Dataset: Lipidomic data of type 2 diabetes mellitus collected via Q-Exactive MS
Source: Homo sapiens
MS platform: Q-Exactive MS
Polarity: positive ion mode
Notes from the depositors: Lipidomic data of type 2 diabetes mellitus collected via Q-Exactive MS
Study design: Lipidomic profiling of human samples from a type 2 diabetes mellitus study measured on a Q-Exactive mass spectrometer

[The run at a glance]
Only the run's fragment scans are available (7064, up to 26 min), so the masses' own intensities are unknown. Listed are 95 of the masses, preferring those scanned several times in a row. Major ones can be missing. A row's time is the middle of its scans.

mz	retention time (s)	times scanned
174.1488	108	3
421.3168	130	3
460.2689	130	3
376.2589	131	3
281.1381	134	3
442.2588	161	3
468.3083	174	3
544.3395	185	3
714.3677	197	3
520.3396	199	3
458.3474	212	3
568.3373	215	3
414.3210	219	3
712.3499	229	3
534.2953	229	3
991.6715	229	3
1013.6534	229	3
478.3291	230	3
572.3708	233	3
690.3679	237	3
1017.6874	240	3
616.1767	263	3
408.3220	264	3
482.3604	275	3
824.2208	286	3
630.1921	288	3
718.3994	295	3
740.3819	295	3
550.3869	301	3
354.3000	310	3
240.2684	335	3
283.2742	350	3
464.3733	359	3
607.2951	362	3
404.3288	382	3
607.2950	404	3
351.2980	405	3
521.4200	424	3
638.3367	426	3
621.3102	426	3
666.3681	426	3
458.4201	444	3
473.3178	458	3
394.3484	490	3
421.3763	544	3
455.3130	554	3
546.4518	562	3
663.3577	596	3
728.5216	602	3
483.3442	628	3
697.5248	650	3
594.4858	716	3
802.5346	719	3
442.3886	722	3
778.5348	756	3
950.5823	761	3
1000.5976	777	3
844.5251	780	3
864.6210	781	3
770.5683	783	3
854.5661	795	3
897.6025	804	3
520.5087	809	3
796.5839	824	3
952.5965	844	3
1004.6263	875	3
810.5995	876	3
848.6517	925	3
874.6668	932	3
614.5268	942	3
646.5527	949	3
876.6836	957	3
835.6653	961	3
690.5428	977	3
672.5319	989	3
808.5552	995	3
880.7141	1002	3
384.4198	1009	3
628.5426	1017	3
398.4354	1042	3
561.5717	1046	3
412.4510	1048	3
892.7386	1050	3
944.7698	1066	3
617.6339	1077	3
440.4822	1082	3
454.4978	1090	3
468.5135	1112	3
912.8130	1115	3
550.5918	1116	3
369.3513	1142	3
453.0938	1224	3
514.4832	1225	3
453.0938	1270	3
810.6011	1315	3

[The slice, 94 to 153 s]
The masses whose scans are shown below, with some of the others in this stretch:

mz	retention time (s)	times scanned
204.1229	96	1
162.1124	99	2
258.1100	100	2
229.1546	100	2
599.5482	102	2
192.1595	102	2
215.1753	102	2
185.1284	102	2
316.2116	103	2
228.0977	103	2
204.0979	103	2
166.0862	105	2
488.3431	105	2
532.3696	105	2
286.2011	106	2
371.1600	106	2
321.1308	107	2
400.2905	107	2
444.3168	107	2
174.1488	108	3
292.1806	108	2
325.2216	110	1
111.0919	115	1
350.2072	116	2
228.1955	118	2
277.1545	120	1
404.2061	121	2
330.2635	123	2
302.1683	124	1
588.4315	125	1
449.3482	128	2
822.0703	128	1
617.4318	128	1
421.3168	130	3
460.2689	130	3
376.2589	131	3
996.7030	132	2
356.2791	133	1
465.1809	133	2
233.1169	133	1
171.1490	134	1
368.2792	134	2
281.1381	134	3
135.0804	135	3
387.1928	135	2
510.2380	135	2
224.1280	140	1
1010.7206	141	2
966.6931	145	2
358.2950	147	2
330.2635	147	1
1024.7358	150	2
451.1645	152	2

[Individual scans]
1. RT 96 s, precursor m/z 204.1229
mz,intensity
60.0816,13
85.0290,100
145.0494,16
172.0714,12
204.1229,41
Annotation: C9H18NO4, seen as [M]+. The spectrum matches Acetylcarnitine, CC(=O)OC(CC(=O)O)C[N+](C)(C)C (MSI level 2). Lipid shorthand: CAR 2:0.
Peaks:
60.0816 C3H10N+ protonated trimethylamine
85.0290 C4H5O2+ acylcarnitine marker
145.0494 C6H9O4+ (piece *CC(CC(=O)O)OC(C)=O)
204.1229 precursor

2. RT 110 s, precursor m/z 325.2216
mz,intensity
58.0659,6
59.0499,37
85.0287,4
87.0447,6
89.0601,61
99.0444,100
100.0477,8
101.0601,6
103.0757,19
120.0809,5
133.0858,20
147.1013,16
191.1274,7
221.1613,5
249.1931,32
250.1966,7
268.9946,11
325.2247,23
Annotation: Composition C15H33O7+; not identified further. Another ion of the same compound would help confirm this. Estimated probability 0.95.
Peaks:
59.0499 C3H7O+
85.0287 C4H5O2+
87.0447 C4H7O2+
89.0601 C4H9O2+
99.0444 C5H7O2+
101.0601 C5H9O2+
103.0757 C5H11O2+
133.0858 C6H13O3+
147.1013 C7H15O3+
191.1274 C9H19O4+
325.2247 precursor

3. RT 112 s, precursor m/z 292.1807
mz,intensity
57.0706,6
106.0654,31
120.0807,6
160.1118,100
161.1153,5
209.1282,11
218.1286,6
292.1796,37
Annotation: Composition C19H22N3+; not identified further. Estimated probability 0.99.
Peaks:
57.0706 C4H9+
106.0654 C7H8N+
120.0807 C8H10N+
160.1118 C11H14N+
292.1796 precursor

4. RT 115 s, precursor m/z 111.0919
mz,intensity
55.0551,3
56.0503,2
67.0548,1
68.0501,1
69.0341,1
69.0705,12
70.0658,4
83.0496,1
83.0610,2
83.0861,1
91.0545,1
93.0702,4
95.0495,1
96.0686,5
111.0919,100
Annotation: Composition C6H11N2+; not identified further. Estimated probability 1.00.
Peaks:
55.0551 C4H7+
56.0503 C3H6N+
67.0548 C5H7+
68.0501 C4H6N+
69.0705 C5H9+
70.0658 C4H8N+
83.0610 C4H7N2+
111.0919 precursor

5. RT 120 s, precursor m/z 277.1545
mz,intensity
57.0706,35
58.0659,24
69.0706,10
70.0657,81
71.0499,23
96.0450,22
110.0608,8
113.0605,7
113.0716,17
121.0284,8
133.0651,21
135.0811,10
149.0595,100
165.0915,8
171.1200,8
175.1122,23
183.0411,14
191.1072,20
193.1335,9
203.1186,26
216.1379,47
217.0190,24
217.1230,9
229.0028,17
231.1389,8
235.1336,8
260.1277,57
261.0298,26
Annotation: Composition C15H21N2O3+; not identified further. Estimated probability 0.92.
Peaks:
57.0706 C4H9+
58.0659 C3H8N+
69.0706 C5H9+
70.0657 C4H8N+
71.0499 C4H7O+
96.0450 C5H6NO+
110.0608 C6H8NO+
113.0605 C6H9O2+
113.0716 C5H9N2O+
121.0284 C7H5O2+
133.0651 C9H9O+
135.0811 C9H11O+
149.0595 C9H9O2+
165.0915 C10H13O2+
175.1122 C12H15O+
191.1072 C12H15O2+
193.1335 C11H17N2O+
203.1186 C12H15N2O+
216.1379 C14H18NO+
217.1230 C14H17O2+
235.1336 C14H19O3+

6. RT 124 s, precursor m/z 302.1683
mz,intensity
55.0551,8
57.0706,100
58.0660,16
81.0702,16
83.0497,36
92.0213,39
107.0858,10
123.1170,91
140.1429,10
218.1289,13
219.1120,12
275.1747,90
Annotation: Small ions: 123.1170 C9H15+, 107.0858 C8H11+, 83.0497 C5H7O+, 81.0702 C6H9+. No formula scored well. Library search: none.

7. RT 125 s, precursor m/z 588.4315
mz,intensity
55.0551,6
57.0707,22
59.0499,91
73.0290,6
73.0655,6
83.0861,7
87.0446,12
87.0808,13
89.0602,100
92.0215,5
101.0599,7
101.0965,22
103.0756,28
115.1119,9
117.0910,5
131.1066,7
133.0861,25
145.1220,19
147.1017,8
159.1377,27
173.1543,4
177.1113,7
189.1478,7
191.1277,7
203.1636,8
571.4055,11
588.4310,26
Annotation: C28H62NO11+; most likely C28H58O11 as [M+NH4]+. No structure assigned. Estimated probability 0.91.
Candidates for C28H58O11 [M+NH4]+, with the chance of each:
CCC(C)COCCOCCOCCOCCOCCOCCOCCOCCOCCOCCOC(C)C, p=10%
CCCCOCCOCCOCCOCCOCCOCCOCCOCCOCCOCCOCCCC, p=5%
not listed, p=85%
Peaks:
55.0551 C4H7+
57.0707 C4H9+
59.0499 C3H7O+
73.0290 C3H5O2+
73.0655 C4H9O+
83.0861 C6H11+
87.0446 C4H7O2+
87.0808 C5H11O+
89.0602 C4H9O2+
101.0599 C5H9O2+
101.0965 C6H13O+
103.0756 C5H11O2+
115.1119 C7H15O+
117.0910 C6H13O2+
131.1066 C7H15O2+
133.0861 C6H13O3+
145.1220 C8H17O2+
147.1017 C7H15O3+
159.1377 C9H19O2+
173.1543 C10H21O2+
191.1277 C9H19O4+
571.4055 C28H59O11+
588.4310 precursor

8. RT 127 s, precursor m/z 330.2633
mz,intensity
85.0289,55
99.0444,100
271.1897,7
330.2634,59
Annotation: Level 3: CAR 11:0 | C18H35NO4 | [M+H]+.
Peaks:
85.0289 C4H5O2+
99.0444 C5H7O2+
330.2634 precursor

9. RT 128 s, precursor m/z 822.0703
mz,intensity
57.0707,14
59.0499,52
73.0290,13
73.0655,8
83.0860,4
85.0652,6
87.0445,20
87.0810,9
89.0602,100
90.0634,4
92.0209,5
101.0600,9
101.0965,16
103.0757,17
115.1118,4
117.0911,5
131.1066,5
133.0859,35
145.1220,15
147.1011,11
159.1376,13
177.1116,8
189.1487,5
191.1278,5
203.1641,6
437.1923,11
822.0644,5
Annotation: Small ions: 133.0859 C6H13O3+, 131.1066 C7H15O2+, 103.0757 C5H11O2+, 101.0965 C6H13O+, 101.0600 C5H9O2+, 89.0602 C4H9O2+, 87.0810 C5H11O+, 87.0445 C4H7O2+, 85.0652 C5H9O+, 73.0655 C4H9O+, 73.0290 C3H5O2+. No formula scored well. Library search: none.

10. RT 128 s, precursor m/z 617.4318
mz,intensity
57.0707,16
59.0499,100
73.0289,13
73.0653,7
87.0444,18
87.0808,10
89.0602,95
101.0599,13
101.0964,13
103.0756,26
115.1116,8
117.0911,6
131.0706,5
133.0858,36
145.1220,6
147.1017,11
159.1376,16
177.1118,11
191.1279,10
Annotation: Small ions: 147.1017 C7H15O3+, 133.0858 C6H13O3+, 117.0911 C6H13O2+, 115.1116 C7H15O+, 103.0756 C5H11O2+, 101.0964 C6H13O+, 101.0599 C5H9O2+, 89.0602 C4H9O2+, 87.0808 C5H11O+, 87.0444 C4H7O2+, 73.0653 C4H9O+, 73.0289 C3H5O2+. No formula scored well. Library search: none.

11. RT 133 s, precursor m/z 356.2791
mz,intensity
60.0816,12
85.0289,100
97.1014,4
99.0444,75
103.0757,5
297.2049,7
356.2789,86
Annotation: C20H38NO4+; most likely C20H37NO4 as [M+H]+. No structure assigned. Estimated probability 0.92. Likely class: Fatty Acyls.
Peaks:
60.0816 C3H10N+
85.0289 C4H5O2+
97.1014 C7H13+
99.0444 C5H7O2+
103.0757 C5H11O2+
356.2789 precursor

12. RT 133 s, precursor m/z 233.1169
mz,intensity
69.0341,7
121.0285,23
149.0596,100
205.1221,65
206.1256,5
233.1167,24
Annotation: Composition C14H17O3+; not identified further. Estimated probability 1.00.
Peaks:
69.0341 C4H5O+
121.0285 C7H5O2+
149.0596 C9H9O2+
205.1221 C13H17O2+
233.1167 precursor

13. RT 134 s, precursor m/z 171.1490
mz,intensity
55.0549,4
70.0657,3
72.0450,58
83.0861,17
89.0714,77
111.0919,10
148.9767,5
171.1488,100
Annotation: C9H19N2O+; most likely C9H18N2O as [M+H]+. No structure assigned. Estimated probability 0.92.
Candidates for C9H18N2O [M+H]+, with the chance of each:
3-Cyclohexyl-1,1-dimethylurea, CN(C)C(=O)NC1CCCCC1, p=28%
not listed, p=72%
Peaks:
55.0549 C4H7+
70.0657 C4H8N+
72.0450 C3H6NO+
83.0861 C6H11+
89.0714 C3H9N2O+
111.0919 C6H11N2+
171.1488 precursor

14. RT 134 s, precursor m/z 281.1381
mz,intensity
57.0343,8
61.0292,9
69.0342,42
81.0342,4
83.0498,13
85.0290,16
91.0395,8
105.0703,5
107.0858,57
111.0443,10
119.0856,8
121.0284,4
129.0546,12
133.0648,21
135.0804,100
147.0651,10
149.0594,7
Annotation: Composition C15H21O5+; not identified further. Estimated probability 0.99.
Peaks:
57.0343 C3H5O+
61.0292 C2H5O2+
69.0342 C4H5O+
81.0342 C5H5O+
83.0498 C5H7O+
85.0290 C4H5O2+
91.0395 C3H7O3+
105.0703 C8H9+
107.0858 C8H11+
111.0443 C6H7O2+
119.0856 C9H11+
121.0284 C7H5O2+
129.0546 C6H9O3+
133.0648 C9H9O+
135.0804 C9H11O+
147.0651 C6H11O4+
149.0594 C9H9O2+

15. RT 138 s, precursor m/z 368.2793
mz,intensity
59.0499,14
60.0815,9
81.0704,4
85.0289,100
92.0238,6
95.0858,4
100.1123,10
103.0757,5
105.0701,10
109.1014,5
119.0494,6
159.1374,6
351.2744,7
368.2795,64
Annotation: Composition C21H38NO4+; not identified further. Estimated probability 1.00.
Peaks:
59.0499 C3H7O+
60.0815 C3H10N+
81.0704 C6H9+
85.0289 C4H5O2+
95.0858 C7H11+
100.1123 C6H14N+
103.0757 C5H11O2+
105.0701 C8H9+
109.1014 C8H13+
119.0494 C8H7O+
368.2795 precursor

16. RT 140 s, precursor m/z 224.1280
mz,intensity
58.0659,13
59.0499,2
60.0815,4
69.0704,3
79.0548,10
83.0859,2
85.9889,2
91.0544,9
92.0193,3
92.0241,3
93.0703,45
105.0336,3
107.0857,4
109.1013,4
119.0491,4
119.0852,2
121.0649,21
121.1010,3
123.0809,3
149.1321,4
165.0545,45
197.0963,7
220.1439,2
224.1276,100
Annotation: Composition C12H18NO3+; not identified further. Estimated probability 1.00.
Candidates for C12H18NO3 [M]+, with the chance of each:
tyrosine betaine, C[N+](C)(C)C(Cc1ccc(O)cc1)C(=O)O, p=10%
C[N+](C)(C)CC(OC(=O)O)c1ccccc1 (in silico), p=5%
not listed, p=85%
Peaks:
58.0659 C3H8N+
59.0499 C3H7O+
60.0815 C3H10N+
69.0704 C5H9+
79.0548 C6H7+
83.0859 C6H11+
91.0544 C7H7+
93.0703 C7H9+
105.0336 C7H5O+
107.0857 C8H11+
109.1013 C8H13+
119.0491 C8H7O+
119.0852 C9H11+
121.0649 C8H9O+
121.1010 C9H13+
123.0809 C8H11O+
149.1321 C11H17+
165.0545 C9H9O3+
224.1276 precursor

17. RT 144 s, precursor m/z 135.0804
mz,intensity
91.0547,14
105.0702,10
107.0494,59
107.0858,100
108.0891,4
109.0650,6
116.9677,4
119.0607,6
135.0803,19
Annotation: Composition C9H11O+; not identified further. Estimated probability 1.00.
Peaks:
91.0547 C7H7+
105.0702 C8H9+
107.0494 C7H7O+
107.0858 C8H11+
109.0650 C7H9O+
135.0803 precursor

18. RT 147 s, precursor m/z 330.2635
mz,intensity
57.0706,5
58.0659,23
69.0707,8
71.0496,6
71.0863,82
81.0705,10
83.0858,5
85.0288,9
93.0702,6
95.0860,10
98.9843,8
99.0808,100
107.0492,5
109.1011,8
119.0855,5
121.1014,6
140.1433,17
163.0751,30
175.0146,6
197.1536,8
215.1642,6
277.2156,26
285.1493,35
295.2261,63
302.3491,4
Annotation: Composition C18H36NO4+; not identified further. Estimated probability 0.99.
Peaks:
57.0706 C4H9+
69.0707 C5H9+
71.0496 C4H7O+
71.0863 C5H11+
81.0705 C6H9+
83.0858 C6H11+
85.0288 C4H5O2+
93.0702 C7H9+
95.0860 C7H11+
99.0808 C6H11O+
107.0492 C7H7O+
109.1011 C8H13+
119.0855 C9H11+
121.1014 C9H13+
163.0751 C10H11O2+
197.1536 C12H21O2+
215.1642 C12H23O3+

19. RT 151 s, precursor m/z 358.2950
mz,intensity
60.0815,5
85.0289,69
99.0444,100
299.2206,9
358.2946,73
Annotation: Composition C20H40NO4+; not identified further. Estimated probability 1.00.
Peaks:
60.0815 C3H10N+
85.0289 C4H5O2+
99.0444 C5H7O2+
358.2946 precursor

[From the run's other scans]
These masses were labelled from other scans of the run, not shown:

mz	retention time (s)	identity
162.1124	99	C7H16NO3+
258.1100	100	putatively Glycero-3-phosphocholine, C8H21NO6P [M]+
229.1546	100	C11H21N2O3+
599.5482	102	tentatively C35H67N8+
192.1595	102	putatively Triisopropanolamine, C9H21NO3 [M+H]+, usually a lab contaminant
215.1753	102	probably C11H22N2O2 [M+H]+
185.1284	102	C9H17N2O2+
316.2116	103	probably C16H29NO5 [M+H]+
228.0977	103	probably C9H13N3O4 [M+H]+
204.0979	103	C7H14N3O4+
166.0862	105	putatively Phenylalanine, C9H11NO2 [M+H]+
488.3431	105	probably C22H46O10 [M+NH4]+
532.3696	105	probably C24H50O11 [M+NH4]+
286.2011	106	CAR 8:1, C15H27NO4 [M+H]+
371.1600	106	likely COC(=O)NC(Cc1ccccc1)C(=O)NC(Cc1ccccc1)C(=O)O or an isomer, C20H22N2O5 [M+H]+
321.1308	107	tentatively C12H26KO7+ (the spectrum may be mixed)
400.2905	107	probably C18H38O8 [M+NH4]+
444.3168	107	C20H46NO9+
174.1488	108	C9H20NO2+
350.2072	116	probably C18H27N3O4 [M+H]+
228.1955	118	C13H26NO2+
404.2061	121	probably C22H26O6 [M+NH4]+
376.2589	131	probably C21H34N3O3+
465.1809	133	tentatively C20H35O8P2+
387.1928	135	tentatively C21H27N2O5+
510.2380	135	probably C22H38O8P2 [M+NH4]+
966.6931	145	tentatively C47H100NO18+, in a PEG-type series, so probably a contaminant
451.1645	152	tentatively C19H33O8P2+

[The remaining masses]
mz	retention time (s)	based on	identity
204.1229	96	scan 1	putatively Acetylcarnitine, C9H18NO4 [M]+
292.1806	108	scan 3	C19H22N3+
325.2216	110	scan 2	probably C15H33O7+
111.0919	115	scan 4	C6H11N2+
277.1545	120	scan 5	C15H21N2O3+
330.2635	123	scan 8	CAR 11:0, C18H35NO4 [M+H]+
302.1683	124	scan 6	unknown
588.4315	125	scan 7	probably C28H58O11 [M+NH4]+
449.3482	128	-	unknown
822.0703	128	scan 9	unknown
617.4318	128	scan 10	unknown
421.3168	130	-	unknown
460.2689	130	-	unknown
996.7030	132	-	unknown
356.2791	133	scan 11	probably C20H37NO4 [M+H]+
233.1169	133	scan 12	C14H17O3+
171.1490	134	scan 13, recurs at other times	probably C9H18N2O [M+H]+ (perhaps background, or a peak's tail)
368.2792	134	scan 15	C21H38NO4+
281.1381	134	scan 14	C15H21O5+
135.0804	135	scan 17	C9H11O+
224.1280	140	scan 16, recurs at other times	C12H18NO3+ (perhaps background, or a peak's tail)
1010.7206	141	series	probably an ethoxylated polymer, one of a series 44.026 Da apart in neutral mass
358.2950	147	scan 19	C20H40NO4+
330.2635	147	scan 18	C18H36NO4+
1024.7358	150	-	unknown